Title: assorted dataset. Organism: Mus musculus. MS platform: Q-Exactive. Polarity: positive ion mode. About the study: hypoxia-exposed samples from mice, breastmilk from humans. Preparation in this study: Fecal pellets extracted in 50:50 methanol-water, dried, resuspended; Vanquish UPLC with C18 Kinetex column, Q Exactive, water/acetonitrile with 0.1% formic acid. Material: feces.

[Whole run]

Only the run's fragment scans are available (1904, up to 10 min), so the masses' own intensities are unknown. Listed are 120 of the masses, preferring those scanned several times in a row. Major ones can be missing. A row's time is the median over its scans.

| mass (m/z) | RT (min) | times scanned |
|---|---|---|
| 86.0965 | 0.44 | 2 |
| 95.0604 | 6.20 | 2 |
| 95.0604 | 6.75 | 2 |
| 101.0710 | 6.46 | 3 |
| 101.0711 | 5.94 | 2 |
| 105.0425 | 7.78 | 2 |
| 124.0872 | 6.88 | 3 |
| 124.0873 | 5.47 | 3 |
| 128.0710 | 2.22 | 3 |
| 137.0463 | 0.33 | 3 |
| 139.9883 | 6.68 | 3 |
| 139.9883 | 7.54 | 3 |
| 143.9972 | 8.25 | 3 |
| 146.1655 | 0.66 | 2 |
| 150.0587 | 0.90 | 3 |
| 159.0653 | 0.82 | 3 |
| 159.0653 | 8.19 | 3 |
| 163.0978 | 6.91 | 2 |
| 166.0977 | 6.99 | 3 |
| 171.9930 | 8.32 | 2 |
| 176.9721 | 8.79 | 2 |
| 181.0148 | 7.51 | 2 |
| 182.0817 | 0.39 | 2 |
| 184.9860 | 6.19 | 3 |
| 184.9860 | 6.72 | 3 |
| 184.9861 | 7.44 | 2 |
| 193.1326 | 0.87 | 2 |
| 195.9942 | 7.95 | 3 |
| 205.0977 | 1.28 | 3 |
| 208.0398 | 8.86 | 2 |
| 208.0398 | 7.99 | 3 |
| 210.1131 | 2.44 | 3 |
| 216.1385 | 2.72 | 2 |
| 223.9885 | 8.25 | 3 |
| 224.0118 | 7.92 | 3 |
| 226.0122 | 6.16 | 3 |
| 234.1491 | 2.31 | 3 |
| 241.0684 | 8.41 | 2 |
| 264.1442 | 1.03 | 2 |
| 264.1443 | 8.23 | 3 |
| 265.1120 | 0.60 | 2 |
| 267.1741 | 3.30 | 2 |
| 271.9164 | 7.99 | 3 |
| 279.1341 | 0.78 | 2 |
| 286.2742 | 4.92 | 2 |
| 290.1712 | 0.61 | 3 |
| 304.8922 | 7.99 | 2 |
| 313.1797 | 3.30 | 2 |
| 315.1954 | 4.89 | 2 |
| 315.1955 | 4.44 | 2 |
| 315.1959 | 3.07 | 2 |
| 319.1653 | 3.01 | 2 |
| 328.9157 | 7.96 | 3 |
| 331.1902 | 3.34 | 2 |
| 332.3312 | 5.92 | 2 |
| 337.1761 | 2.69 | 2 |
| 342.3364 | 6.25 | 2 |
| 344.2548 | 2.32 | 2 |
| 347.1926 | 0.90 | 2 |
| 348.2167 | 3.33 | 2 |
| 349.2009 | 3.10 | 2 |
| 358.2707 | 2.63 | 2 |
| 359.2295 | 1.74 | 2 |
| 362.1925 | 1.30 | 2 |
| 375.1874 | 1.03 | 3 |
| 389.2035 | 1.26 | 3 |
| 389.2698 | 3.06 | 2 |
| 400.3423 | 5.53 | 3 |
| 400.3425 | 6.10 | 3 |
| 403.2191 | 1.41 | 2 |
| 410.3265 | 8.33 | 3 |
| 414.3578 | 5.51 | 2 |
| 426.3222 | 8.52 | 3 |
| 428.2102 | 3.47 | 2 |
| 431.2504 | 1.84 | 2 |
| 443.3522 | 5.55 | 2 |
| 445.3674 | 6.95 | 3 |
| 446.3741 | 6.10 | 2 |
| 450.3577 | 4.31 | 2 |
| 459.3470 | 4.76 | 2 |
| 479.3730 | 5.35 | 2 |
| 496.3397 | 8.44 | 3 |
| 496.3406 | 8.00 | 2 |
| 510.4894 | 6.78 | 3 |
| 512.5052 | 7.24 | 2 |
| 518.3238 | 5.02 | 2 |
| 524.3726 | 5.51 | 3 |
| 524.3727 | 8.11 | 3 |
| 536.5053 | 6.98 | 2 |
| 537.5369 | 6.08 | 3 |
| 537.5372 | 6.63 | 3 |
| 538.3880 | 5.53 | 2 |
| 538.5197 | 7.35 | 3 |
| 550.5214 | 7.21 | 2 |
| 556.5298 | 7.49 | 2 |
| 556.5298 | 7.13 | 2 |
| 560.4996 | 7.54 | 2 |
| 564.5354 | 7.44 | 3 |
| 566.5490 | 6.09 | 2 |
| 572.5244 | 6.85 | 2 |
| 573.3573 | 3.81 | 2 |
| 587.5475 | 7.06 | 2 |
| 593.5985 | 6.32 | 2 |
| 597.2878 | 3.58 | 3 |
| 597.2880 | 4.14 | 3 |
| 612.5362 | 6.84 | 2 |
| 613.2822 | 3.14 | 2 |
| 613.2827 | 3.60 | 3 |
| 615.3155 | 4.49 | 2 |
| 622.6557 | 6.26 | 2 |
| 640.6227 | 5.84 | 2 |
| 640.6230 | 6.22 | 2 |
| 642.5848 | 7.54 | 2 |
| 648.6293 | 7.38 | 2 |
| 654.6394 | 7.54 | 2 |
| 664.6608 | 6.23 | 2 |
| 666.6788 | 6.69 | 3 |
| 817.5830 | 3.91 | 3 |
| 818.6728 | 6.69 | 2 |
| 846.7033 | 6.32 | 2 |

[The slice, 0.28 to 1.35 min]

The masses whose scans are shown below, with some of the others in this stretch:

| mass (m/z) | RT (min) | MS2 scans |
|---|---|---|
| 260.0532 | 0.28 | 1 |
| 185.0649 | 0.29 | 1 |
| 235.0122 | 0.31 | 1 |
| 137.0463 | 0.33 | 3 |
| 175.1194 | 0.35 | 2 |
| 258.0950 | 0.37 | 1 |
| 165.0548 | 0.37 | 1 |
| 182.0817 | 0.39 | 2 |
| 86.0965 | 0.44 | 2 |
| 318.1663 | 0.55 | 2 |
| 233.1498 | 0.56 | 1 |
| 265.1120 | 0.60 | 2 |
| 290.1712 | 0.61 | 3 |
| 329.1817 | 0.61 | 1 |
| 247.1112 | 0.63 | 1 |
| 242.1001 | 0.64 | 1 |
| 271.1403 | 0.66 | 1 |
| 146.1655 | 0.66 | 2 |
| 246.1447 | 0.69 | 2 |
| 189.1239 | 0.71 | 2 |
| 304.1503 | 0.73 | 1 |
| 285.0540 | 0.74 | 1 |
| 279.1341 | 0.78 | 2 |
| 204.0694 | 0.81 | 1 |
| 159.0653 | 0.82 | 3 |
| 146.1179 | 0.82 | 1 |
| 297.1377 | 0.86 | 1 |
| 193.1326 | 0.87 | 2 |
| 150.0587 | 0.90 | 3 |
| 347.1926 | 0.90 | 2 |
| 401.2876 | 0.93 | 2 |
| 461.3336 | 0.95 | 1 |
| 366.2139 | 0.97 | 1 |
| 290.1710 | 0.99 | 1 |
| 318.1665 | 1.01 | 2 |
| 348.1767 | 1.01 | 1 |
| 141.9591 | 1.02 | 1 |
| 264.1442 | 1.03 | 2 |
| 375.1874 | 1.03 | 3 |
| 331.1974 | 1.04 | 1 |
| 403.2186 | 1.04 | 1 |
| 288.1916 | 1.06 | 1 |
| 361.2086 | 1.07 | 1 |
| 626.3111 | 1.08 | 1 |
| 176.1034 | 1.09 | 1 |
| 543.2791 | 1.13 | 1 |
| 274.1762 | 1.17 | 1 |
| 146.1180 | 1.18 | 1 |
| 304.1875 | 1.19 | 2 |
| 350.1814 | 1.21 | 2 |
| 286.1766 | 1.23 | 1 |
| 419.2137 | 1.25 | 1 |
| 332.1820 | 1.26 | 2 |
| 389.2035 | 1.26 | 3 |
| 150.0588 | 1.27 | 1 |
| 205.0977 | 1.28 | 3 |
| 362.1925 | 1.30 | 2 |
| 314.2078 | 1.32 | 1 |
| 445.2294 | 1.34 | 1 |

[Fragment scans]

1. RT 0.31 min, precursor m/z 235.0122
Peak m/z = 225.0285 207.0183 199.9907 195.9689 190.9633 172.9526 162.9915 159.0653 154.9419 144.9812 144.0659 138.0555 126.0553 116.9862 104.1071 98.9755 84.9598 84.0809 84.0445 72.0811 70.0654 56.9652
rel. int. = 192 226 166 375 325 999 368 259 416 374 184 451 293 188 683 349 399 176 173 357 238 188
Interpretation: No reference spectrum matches. Formula: undetermined. Precursor loses CO to 207.0183. Low-mass fragments fit 126.0553 C6H8NO2+, 84.0445 C4H6NO+, 70.0654 C4H8N+. Possible markers: 84.0445 (glutamate or glutamine fragment), 70.0654 (proline immonium).

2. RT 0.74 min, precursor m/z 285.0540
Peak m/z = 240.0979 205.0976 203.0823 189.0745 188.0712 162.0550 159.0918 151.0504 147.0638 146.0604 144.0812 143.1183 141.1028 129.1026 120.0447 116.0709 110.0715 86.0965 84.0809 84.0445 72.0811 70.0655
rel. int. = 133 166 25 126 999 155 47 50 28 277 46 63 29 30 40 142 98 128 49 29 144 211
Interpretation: Likely 3-(1H-indol-3-yl)-2-(sulfoamino)propanoic acid, O=C(O)C(Cc1c[nH]c2ccccc12)NS(=O)(=O)O (C11H12N2O5S, [M+H]+).
Ranked candidates for C11H12N2O5S [M+H]+:
- 3-(1H-indol-3-yl)-2-(sulfoamino)propanoic acid, O=C(O)C(Cc1c[nH]c2ccccc12)NS(=O)(=O)O, p=72%
- something else, p=28%
Fragment ions:
- 70.0655 C4H8N+
- 84.0809 C5H10N+
- 116.0709 C5H10NO2+
- 144.0812 C10H10N+
- 146.0604 C9H8NO+
- 151.0504 C7H7N2O2+
- 159.0918 C10H11N2+ tryptophan immonium
- 162.0550 C9H8NO2+
- 188.0712 C11H10NO2+ (piece *C(Cc1c[nH]c2ccccc12)C(=O)O)
- 205.0976 C11H13N2O2+ (piece *NC(Cc1c[nH]c2ccccc12)C(=O)O)

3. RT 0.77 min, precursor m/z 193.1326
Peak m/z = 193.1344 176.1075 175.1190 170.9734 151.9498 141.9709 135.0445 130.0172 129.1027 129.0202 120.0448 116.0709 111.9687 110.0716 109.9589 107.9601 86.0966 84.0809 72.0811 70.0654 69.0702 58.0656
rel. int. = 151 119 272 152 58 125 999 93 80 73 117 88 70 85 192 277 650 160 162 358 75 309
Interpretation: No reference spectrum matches. Formula: undetermined. Low-mass fragments fit 129.1027 C6H13N2O+, 86.0966 C5H12N+, 84.0809 C5H10N+, 72.0811 C4H10N+, 70.0654 C4H8N+, 69.0702 C5H9+, 58.0656 C3H8N+. Possible markers: 86.0966 (leucine or isoleucine immonium), 84.0809 (lysine or pipecolate immonium), 70.0654 (proline immonium).

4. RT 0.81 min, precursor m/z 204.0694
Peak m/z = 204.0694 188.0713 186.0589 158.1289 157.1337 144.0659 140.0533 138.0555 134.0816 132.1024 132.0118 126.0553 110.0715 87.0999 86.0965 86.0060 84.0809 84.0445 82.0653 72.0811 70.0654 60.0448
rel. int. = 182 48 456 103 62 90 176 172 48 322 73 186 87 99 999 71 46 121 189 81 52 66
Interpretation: Ion formula probably C8H14NO3S+.
Fragment ions:
- 60.0448 C2H6NO+
- 70.0654 C4H8N+
- 72.0811 C4H10N+
- 82.0653 C5H8N+
- 84.0445 C4H6NO+
- 84.0809 C5H10N+
- 86.0060 C3H4NS+
- 86.0965 C5H12N+
- 126.0553 C6H8NO2+
- 132.0118 C4H6NO2S+
- 132.1024 C6H14NO2+
- 134.0816 C5H12NO3+
- 138.0555 C7H8NO2+
- 140.0533 C7H10NS+
- 144.0659 C6H10NO3+
- 186.0589 C8H12NO2S+
- 204.0694 C8H14NO3S+ precursor

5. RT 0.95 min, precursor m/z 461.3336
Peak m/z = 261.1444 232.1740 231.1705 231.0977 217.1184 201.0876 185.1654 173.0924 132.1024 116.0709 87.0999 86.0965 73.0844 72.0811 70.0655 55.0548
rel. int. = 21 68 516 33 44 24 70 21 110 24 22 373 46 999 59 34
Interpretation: Ion formula C22H45N4O6+; adduct and structure open. Likely class: Carboxylic acids and derivatives.
Fragment ions:
- 70.0655 C4H8N+
- 72.0811 C4H10N+
- 86.0965 C5H12N+
- 132.1024 C6H14NO2+
- 185.1654 C10H21N2O+
- 217.1184 C9H17N2O4+
- 231.1705 C11H23N2O3+

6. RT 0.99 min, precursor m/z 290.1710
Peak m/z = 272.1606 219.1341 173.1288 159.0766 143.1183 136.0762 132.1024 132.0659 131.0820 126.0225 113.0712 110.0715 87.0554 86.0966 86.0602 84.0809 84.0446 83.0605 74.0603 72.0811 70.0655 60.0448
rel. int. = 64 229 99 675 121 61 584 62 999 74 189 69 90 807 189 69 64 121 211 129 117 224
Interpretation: Likely formula C12H23N3O5 ([M+H]+, ion C12H24N3O5+). Likely class: Carboxylic acids and derivatives.
Ranked candidates for C12H23N3O5 [M+H]+:
- Thr-Gly-Leu, CC(C)CC(NC(=O)CNC(=O)C(N)C(C)O)C(=O)O, p=29%
- Thr-Gly-Ile, CCC(C)C(NC(=O)CNC(=O)C(N)C(C)O)C(=O)O, p=13%
- something else, p=58%
Fragment ions:
- 60.0448 C2H6NO+
- 70.0655 C4H8N+
- 72.0811 C4H10N+
- 74.0603 C3H8NO+
- 83.0605 C4H7N2+
- 84.0446 C4H6NO+
- 84.0809 C5H10N+
- 86.0602 C4H8NO+
- 86.0966 C5H12N+
- 87.0554 C3H7N2O+
- 110.0715 C5H8N3+
- 113.0712 C5H9N2O+
- 131.0820 C5H11N2O2+
- 132.0659 C5H10NO3+
- 132.1024 C6H14NO2+
- 136.0762 C8H10NO+
- 143.1183 C7H15N2O+
- 159.0766 C6H11N2O3+
- 173.1288 C8H17N2O2+
- 219.1341 C9H19N2O4+
- 272.1606 C12H22N3O4+

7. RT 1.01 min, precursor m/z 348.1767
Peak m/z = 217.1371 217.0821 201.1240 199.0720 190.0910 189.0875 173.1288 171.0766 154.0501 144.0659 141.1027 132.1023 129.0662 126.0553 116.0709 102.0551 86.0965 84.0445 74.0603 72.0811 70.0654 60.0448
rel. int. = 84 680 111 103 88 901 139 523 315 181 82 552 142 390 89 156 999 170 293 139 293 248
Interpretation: Likely formula C14H25N3O7 ([M+H]+, ion C14H26N3O7+).
Fragment ions:
- 60.0448 C2H6NO+
- 70.0654 C4H8N+
- 72.0811 C4H10N+
- 74.0603 C3H8NO+
- 84.0445 C4H6NO+
- 86.0965 C5H12N+
- 102.0551 C4H8NO2+
- 116.0709 C5H10NO2+
- 126.0553 C6H8NO2+
- 129.0662 C5H9N2O2+
- 132.1023 C6H14NO2+
- 141.1027 C7H13N2O+
- 144.0659 C6H10NO3+
- 154.0501 C7H8NO3+
- 171.0766 C7H11N2O3+
- 173.1288 C8H17N2O2+
- 189.0875 C7H13N2O4+
- 199.0720 C8H11N2O4+
- 201.1240 C9H17N2O3+
- 217.0821 C8H13N2O5+

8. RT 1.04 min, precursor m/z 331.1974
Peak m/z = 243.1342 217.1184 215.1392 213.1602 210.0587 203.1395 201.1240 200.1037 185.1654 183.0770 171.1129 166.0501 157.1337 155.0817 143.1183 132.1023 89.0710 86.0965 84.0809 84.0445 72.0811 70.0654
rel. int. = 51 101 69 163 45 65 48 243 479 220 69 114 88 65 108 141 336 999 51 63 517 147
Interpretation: Likely formula C14H26N4O5 ([M+H]+, ion C14H27N4O5+).
Ranked candidates for C14H26N4O5 [M+H]+:
- Ala-Gln-Ile, CCC(C)C(NC(=O)C(CCC(N)=O)NC(=O)C(C)N)C(=O)O, p=7%
- Ala-Gln-Leu, CC(C)CC(NC(=O)C(CCC(N)=O)NC(=O)C(C)N)C(=O)O, p=5%
- something else, p=88%
Fragment ions:
- 70.0654 C4H8N+
- 72.0811 C4H10N+
- 84.0445 C4H6NO+
- 84.0809 C5H10N+
- 86.0965 C5H12N+
- 89.0710 C3H9N2O+
- 132.1023 C6H14NO2+
- 143.1183 C7H15N2O+
- 155.0817 C7H11N2O2+
- 157.1337 C8H17N2O+
- 166.0501 C8H8NO3+
- 171.1129 C8H15N2O2+
- 183.0770 C8H11N2O3+
- 185.1654 C10H21N2O+
- 200.1037 C8H14N3O3+
- 201.1240 C9H17N2O3+
- 203.1395 C9H19N2O3+
- 213.1602 C11H21N2O2+
- 215.1392 C10H19N2O3+
- 217.1184 C9H17N2O4+
- 243.1342 C11H19N2O4+

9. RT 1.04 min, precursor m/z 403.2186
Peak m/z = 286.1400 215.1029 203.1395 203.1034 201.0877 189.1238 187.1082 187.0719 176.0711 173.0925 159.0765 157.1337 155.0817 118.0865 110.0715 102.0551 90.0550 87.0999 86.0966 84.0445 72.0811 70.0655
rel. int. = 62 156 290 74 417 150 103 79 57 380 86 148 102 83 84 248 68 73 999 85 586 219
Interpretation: Likely formula C17H30N4O7 ([M+H]+, ion C17H31N4O7+).
Fragment ions:
- 70.0655 C4H8N+
- 72.0811 C4H10N+
- 84.0445 C4H6NO+
- 86.0966 C5H12N+
- 90.0550 C3H8NO2+
- 102.0551 C4H8NO2+
- 110.0715 C5H8N3+
- 118.0865 C5H12NO2+
- 155.0817 C7H11N2O2+
- 157.1337 C8H17N2O+
- 159.0765 C6H11N2O3+
- 173.0925 C7H13N2O3+
- 176.0711 C10H10NO2+
- 187.0719 C7H11N2O4+
- 187.1082 C8H15N2O3+
- 189.1238 C8H17N2O3+
- 201.0877 C8H13N2O4+
- 203.1034 C8H15N2O4+
- 203.1395 C9H19N2O3+
- 215.1029 C9H15N2O4+
- 286.1400 C12H20N3O5+

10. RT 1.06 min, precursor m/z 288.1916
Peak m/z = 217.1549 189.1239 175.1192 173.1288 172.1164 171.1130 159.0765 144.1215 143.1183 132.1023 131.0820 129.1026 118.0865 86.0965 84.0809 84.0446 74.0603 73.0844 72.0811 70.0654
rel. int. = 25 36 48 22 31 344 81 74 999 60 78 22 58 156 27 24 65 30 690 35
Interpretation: Likely formula C13H25N3O4 ([M+H]+, ion C13H26N3O4+).
Ranked candidates for C13H25N3O4 [M+H]+:
- Ala-Val-Val, CC(N)C(=O)NC(C(=O)NC(C(=O)O)C(C)C)C(C)C, p=35%
- Val-Ala-Val, CC(NC(=O)C(N)C(C)C)C(=O)NC(C(=O)O)C(C)C, p=4%
- something else, p=61%
Fragment ions:
- 72.0811 C4H10N+
- 74.0603 C3H8NO+
- 86.0965 C5H12N+
- 118.0865 C5H12NO2+
- 131.0820 C5H11N2O2+
- 132.1023 C6H14NO2+
- 143.1183 C7H15N2O+
- 159.0765 C6H11N2O3+
- 171.1130 C8H15N2O2+

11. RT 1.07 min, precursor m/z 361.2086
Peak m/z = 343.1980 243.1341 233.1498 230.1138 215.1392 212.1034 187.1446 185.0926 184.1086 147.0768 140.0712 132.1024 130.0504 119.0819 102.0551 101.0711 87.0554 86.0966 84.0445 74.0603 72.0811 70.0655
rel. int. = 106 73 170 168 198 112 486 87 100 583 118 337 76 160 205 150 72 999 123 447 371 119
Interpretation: Likely formula C15H28N4O6 ([M+H]+, ion C15H29N4O6+).
Fragment ions:
- 70.0655 C4H8N+
- 72.0811 C4H10N+
- 74.0603 C3H8NO+
- 84.0445 C4H6NO+
- 86.0966 C5H12N+
- 87.0554 C3H7N2O+
- 101.0711 C4H9N2O+
- 102.0551 C4H8NO2+
- 119.0819 C4H11N2O2+
- 130.0504 C5H8NO3+
- 132.1024 C6H14NO2+
- 140.0712 C7H10NO2+
- 147.0768 C5H11N2O3+
- 184.1086 C8H14N3O2+
- 185.0926 C8H13N2O3+
- 187.1446 C9H19N2O2+
- 212.1034 C9H14N3O3+
- 215.1392 C10H19N2O3+
- 230.1138 C9H16N3O4+
- 233.1498 C10H21N2O4+
- 243.1341 C11H19N2O4+
- 343.1980 C15H27N4O5+

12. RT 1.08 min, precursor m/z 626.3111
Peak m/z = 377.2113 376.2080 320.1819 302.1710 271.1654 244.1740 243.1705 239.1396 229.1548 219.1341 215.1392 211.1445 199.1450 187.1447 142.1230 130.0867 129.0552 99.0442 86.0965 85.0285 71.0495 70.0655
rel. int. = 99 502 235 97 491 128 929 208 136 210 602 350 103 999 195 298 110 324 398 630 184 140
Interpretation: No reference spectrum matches. Candidate ion formulas, none certain: C30H48N3O9S+, score 0.18. Low-mass fragments fit 142.1230 C8H16NO+, 130.0867 C6H12NO2+, 129.0552 C6H9O3+, 99.0442 C5H7O2+, 86.0965 C5H12N+, 85.0285 C4H5O2+, 71.0495 C4H7O+, 70.0655 C4H8N+. Possible markers: 86.0965 (leucine or isoleucine immonium).

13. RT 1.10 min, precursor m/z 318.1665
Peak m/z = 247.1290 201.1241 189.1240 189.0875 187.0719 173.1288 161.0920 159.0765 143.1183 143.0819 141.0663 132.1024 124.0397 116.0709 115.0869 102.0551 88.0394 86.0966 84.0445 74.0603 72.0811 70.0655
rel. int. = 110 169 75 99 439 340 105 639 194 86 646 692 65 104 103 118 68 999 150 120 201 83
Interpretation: Likely formula C13H23N3O6 ([M+H]+, ion C13H24N3O6+).
Fragment ions:
- 70.0655 C4H8N+
- 72.0811 C4H10N+
- 74.0603 C3H8NO+
- 84.0445 C4H6NO+
- 86.0966 C5H12N+
- 88.0394 C3H6NO2+
- 102.0551 C4H8NO2+
- 115.0869 C5H11N2O+
- 116.0709 C5H10NO2+
- 124.0397 C6H6NO2+
- 132.1024 C6H14NO2+
- 141.0663 C6H9N2O2+
- 143.0819 C6H11N2O2+
- 143.1183 C7H15N2O+
- 159.0765 C6H11N2O3+
- 161.0920 C6H13N2O3+
- 173.1288 C8H17N2O2+
- 187.0719 C7H11N2O4+
- 189.0875 C7H13N2O4+
- 189.1240 C8H17N2O3+
- 201.1241 C9H17N2O3+
- 247.1290 C10H19N2O5+

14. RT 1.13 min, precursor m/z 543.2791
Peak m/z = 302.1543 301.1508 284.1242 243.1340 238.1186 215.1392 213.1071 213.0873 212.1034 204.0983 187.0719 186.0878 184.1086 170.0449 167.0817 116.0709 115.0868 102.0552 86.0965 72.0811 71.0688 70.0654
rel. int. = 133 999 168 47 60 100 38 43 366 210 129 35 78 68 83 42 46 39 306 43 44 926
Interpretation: Likely formula C23H38N6O9 ([M+H]+, ion C23H39N6O9+).
Fragment ions:
- 70.0654 C4H8N+
- 72.0811 C4H10N+
- 86.0965 C5H12N+
- 115.0868 C5H11N2O+
- 116.0709 C5H10NO2+
- 167.0817 C8H11N2O2+
- 170.0449 C7H8NO4+
- 184.1086 C8H14N3O2+
- 187.0719 C7H11N2O4+
- 204.0983 C7H14N3O4+
- 212.1034 C9H14N3O3+
- 213.0873 C9H13N2O4+
- 215.1392 C10H19N2O3+
- 238.1186 C11H16N3O3+
- 243.1340 C11H19N2O4+
- 284.1242 C12H18N3O5+

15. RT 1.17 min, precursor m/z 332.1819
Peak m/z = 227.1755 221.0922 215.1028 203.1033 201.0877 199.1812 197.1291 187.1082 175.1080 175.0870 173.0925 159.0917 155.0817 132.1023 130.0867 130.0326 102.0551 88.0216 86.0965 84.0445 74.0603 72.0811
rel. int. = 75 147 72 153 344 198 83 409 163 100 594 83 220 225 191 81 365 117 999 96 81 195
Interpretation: Likely formula C14H25N3O6 ([M+H]+, ion C14H26N3O6+).
Ranked candidates for C14H25N3O6 [M+H]+:
- Asp-Val-Val, CC(C)C(NC(=O)C(NC(=O)C(N)CC(=O)O)C(C)C)C(=O)O, p=14%
- something else, p=86%
Fragment ions:
- 72.0811 C4H10N+
- 74.0603 C3H8NO+
- 84.0445 C4H6NO+
- 86.0965 C5H12N+
- 102.0551 C4H8NO2+
- 130.0867 C6H12NO2+
- 132.1023 C6H14NO2+
- 155.0817 C7H11N2O2+
- 159.0917 C10H11N2+
- 173.0925 C7H13N2O3+
- 175.0870 C10H11N2O+
- 175.1080 C7H15N2O3+
- 187.1082 C8H15N2O3+
- 197.1291 C10H17N2O2+
- 199.1812 C11H23N2O+
- 201.0877 C8H13N2O4+
- 203.1033 C8H15N2O4+
- 215.1028 C9H15N2O4+
- 221.0922 C11H13N2O3+
- 227.1755 C12H23N2O2+

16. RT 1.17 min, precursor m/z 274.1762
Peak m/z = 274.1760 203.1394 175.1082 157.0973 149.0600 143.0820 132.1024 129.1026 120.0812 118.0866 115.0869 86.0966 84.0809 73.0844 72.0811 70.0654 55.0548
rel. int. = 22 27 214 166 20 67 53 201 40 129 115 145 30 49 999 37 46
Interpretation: Likely formula C12H23N3O4 ([M+H]+, ion C12H24N3O4+).
Ranked candidates for C12H23N3O4 [M+H]+:
- Val-Gly-Val, CC(C)C(N)C(=O)NCC(=O)NC(C(=O)O)C(C)C, p=39%
- Gly-Val-Val, CC(C)C(NC(=O)C(NC(=O)CN)C(C)C)C(=O)O, p=4%
- something else, p=57%
Fragment ions:
- 55.0548 C4H7+
- 72.0811 C4H10N+
- 86.0966 C5H12N+
- 115.0869 C5H11N2O+
- 118.0866 C5H12NO2+
- 120.0812 C8H10N+
- 129.1026 C6H13N2O+
- 132.1024 C6H14NO2+
- 143.0820 C6H11N2O2+
- 157.0973 C7H13N2O2+
- 175.1082 C7H15N2O3+
- 274.1760 C12H24N3O4+ precursor

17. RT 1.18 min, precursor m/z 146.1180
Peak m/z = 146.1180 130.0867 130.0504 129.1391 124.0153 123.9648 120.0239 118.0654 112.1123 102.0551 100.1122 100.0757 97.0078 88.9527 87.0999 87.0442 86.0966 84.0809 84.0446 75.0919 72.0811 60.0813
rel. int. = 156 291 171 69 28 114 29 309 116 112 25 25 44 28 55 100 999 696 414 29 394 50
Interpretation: Ion formula C7H16NO2+; adduct and structure open.
Fragment ions:
- 60.0813 C3H10N+
- 72.0811 C4H10N+
- 84.0446 C4H6NO+
- 84.0809 C5H10N+
- 86.0966 C5H12N+
- 87.0442 C4H7O2+
- 102.0551 C4H8NO2+
- 130.0867 C6H12NO2+
- 146.1180 C7H16NO2+ precursor

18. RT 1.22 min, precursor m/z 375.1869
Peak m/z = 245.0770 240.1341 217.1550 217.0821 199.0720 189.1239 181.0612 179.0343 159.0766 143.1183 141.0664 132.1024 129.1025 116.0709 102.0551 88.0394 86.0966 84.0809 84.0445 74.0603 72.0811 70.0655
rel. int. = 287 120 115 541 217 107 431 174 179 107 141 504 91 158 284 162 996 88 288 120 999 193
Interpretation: Likely formula C15H26N4O7 ([M+H]+, ion C15H27N4O7+). Likely class: Polypeptides.
Fragment ions:
- 70.0655 C4H8N+
- 72.0811 C4H10N+
- 74.0603 C3H8NO+
- 84.0445 C4H6NO+
- 84.0809 C5H10N+
- 86.0966 C5H12N+
- 88.0394 C3H6NO2+
- 102.0551 C4H8NO2+
- 116.0709 C5H10NO2+
- 129.1025 C6H13N2O+
- 132.1024 C6H14NO2+
- 141.0664 C6H9N2O2+
- 143.1183 C7H15N2O+
- 159.0766 C6H11N2O3+
- 179.0343 C9H7O4+
- 181.0612 C8H9N2O3+
- 189.1239 C8H17N2O3+
- 199.0720 C8H11N2O4+
- 217.0821 C8H13N2O5+
- 217.1550 C10H21N2O3+
- 240.1341 C11H18N3O3+
- 245.0770 C9H13N2O6+

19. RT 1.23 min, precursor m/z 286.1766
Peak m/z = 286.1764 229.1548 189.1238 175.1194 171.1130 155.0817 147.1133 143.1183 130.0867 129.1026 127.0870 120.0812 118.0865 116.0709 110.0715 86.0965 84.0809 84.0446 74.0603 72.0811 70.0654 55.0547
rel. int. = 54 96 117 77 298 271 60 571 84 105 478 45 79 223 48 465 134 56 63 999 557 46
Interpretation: Likely formula C13H23N3O4 ([M+H]+, ion C13H24N3O4+). Likely class: Carboxylic acids and derivatives.
Fragment ions:
- 55.0547 C4H7+
- 70.0654 C4H8N+
- 72.0811 C4H10N+
- 74.0603 C3H8NO+
- 84.0446 C4H6NO+
- 84.0809 C5H10N+
- 86.0965 C5H12N+
- 110.0715 C5H8N3+
- 116.0709 C5H10NO2+
- 118.0865 C5H12NO2+
- 120.0812 C8H10N+
- 127.0870 C6H11N2O+
- 129.1026 C6H13N2O+
- 130.0867 C6H12NO2+
- 143.1183 C7H15N2O+
- 147.1133 C6H15N2O2+
- 155.0817 C7H11N2O2+
- 171.1130 C8H15N2O2+
- 189.1238 C8H17N2O3+
- 229.1548 C11H21N2O3+
- 286.1764 C13H24N3O4+ precursor

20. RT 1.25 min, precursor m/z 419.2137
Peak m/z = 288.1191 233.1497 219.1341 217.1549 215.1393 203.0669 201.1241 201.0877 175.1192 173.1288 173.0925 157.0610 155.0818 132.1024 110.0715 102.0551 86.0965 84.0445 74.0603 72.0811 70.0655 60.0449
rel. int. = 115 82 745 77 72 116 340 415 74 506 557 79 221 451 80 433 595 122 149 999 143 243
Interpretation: Likely formula C17H30N4O8 ([M+H]+, ion C17H31N4O8+). Likely class: Polypeptides.
Fragment ions:
- 60.0449 C2H6NO+
- 70.0655 C4H8N+
- 72.0811 C4H10N+
- 74.0603 C3H8NO+
- 84.0445 C4H6NO+
- 86.0965 C5H12N+
- 102.0551 C4H8NO2+
- 110.0715 C5H8N3+
- 132.1024 C6H14NO2+
- 155.0818 C7H11N2O2+
- 157.0610 C6H9N2O3+
- 173.0925 C7H13N2O3+
- 173.1288 C8H17N2O2+
- 175.1192 C6H15N4O2+
- 201.0877 C8H13N2O4+
- 201.1241 C9H17N2O3+
- 203.0669 C7H11N2O5+
- 215.1393 C10H19N2O3+
- 217.1549 C10H21N2O3+
- 219.1341 C9H19N2O4+
- 233.1497 C10H21N2O4+
- 288.1191 C11H18N3O6+

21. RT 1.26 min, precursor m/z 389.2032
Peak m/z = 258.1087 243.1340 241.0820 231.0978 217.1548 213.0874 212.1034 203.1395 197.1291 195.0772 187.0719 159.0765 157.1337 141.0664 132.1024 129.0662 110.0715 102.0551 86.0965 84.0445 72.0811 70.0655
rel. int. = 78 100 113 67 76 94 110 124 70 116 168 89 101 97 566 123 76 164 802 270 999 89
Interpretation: Likely formula C16H28N4O7 ([M+H]+, ion C16H29N4O7+).
Fragment ions:
- 70.0655 C4H8N+
- 72.0811 C4H10N+
- 84.0445 C4H6NO+
- 86.0965 C5H12N+
- 102.0551 C4H8NO2+
- 110.0715 C5H8N3+
- 129.0662 C5H9N2O2+
- 132.1024 C6H14NO2+
- 141.0664 C6H9N2O2+
- 157.1337 C8H17N2O+
- 159.0765 C6H11N2O3+
- 187.0719 C7H11N2O4+
- 195.0772 C9H11N2O3+
- 197.1291 C10H17N2O2+
- 203.1395 C9H19N2O3+
- 212.1034 C9H14N3O3+
- 213.0874 C9H13N2O4+
- 217.1548 C10H21N2O3+
- 231.0978 C9H15N2O5+
- 241.0820 C10H13N2O5+
- 243.1340 C11H19N2O4+
- 258.1087 C10H16N3O5+

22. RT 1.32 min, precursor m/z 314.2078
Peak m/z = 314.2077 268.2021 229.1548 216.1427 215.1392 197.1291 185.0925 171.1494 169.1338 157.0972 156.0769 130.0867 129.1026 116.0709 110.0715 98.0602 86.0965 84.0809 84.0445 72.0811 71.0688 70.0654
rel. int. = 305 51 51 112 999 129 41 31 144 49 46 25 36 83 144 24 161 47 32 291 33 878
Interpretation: Likely formula C15H27N3O4 ([M+H]+, ion C15H28N3O4+).
Fragment ions:
- 70.0654 C4H8N+
- 72.0811 C4H10N+
- 84.0809 C5H10N+
- 86.0965 C5H12N+
- 110.0715 C5H8N3+
- 116.0709 C5H10NO2+
- 156.0769 C6H10N3O2+
- 157.0972 C7H13N2O2+
- 169.1338 C9H17N2O+
- 185.0925 C8H13N2O3+
- 197.1291 C10H17N2O2+
- 215.1392 C10H19N2O3+
- 229.1548 C11H21N2O3+
- 268.2021 C14H26N3O2+
- 314.2077 C15H28N3O4+ precursor

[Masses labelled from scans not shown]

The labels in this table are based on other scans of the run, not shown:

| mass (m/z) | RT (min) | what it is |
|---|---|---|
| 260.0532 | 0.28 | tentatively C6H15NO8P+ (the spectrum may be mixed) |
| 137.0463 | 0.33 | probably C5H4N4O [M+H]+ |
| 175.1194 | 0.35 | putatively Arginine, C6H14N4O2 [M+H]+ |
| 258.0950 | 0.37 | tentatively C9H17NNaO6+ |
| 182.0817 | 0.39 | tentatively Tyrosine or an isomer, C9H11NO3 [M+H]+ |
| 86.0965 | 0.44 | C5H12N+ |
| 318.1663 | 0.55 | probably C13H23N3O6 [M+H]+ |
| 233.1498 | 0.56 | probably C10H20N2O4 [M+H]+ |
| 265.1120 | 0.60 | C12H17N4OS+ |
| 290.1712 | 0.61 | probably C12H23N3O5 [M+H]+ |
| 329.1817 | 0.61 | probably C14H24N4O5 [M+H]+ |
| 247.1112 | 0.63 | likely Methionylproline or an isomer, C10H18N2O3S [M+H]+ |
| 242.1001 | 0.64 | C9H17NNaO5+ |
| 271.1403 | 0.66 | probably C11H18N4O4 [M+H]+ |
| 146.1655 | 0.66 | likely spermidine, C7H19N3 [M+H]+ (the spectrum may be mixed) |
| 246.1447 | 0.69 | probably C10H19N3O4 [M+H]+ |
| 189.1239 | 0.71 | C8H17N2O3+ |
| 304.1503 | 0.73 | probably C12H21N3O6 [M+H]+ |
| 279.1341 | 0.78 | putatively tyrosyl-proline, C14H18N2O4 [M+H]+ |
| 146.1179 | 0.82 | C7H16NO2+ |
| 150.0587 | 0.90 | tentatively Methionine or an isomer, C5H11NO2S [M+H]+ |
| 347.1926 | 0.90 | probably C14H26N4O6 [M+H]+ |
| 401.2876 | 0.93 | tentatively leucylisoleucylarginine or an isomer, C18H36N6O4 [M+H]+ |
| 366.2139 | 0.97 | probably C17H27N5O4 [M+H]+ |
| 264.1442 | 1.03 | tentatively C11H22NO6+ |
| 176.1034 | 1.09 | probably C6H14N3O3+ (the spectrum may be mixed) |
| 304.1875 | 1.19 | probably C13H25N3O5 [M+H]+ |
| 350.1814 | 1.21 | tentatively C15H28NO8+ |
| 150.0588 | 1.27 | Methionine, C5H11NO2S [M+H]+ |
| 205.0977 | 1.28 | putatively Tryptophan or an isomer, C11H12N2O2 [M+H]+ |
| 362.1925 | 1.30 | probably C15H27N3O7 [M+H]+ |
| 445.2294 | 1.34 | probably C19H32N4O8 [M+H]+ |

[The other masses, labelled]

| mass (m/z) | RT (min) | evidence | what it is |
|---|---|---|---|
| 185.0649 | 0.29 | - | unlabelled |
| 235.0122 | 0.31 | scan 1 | unlabelled |
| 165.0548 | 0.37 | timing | probably [M+H-NH3]+ of the molecule that gives 182.0817 (tentatively Tyrosine or an isomer) |
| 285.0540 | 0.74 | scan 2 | likely 3-(1H-indol-3-yl)-2-(sulfoamino)propanoic acid, C11H12N2O5S [M+H]+ |
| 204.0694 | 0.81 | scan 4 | tentatively C8H14NO3S+ |
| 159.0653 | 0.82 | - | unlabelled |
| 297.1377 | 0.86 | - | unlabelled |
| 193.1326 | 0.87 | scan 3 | unlabelled |
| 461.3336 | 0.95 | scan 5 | C22H45N4O6+ |
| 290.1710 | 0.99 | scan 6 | probably C12H23N3O5 [M+H]+ |
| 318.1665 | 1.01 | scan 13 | probably C13H23N3O6 [M+H]+ |
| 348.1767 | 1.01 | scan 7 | probably C14H25N3O7 [M+H]+ |
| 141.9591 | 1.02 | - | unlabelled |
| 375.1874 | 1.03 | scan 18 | probably C15H26N4O7 [M+H]+ |
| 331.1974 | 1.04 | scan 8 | probably C14H26N4O5 [M+H]+ |
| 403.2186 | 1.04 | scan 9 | probably C17H30N4O7 [M+H]+ |
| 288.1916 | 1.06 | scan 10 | probably C13H25N3O4 [M+H]+ |
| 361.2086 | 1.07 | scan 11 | probably C15H28N4O6 [M+H]+ |
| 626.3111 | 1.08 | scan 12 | unlabelled |
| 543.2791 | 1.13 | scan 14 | probably C23H38N6O9 [M+H]+ |
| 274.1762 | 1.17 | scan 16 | probably C12H23N3O4 [M+H]+ |
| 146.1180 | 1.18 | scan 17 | C7H16NO2+ |
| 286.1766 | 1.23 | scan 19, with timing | probably [M+H-H2O]+ of the molecule that gives 304.1875 (C13H25N3O5) |
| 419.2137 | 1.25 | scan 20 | probably C17H30N4O8 [M+H]+ |
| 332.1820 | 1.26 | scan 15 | probably C14H25N3O6 [M+H]+ |
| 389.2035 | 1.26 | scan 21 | probably C16H28N4O7 [M+H]+ |
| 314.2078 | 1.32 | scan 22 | probably C15H27N3O4 [M+H]+ |

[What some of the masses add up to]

- At 0.39 min, 2 masses probably come from one molecule, tentatively Tyrosine or an isomer (C9H11NO3): 182.0817 [M+H]+ and 165.0548 [M+H-NH3]+.
- At 1.19 min, 2 masses probably come from one molecule, C13H25N3O5: 304.1875 [M+H]+ and 286.1766 [M+H-H2O]+.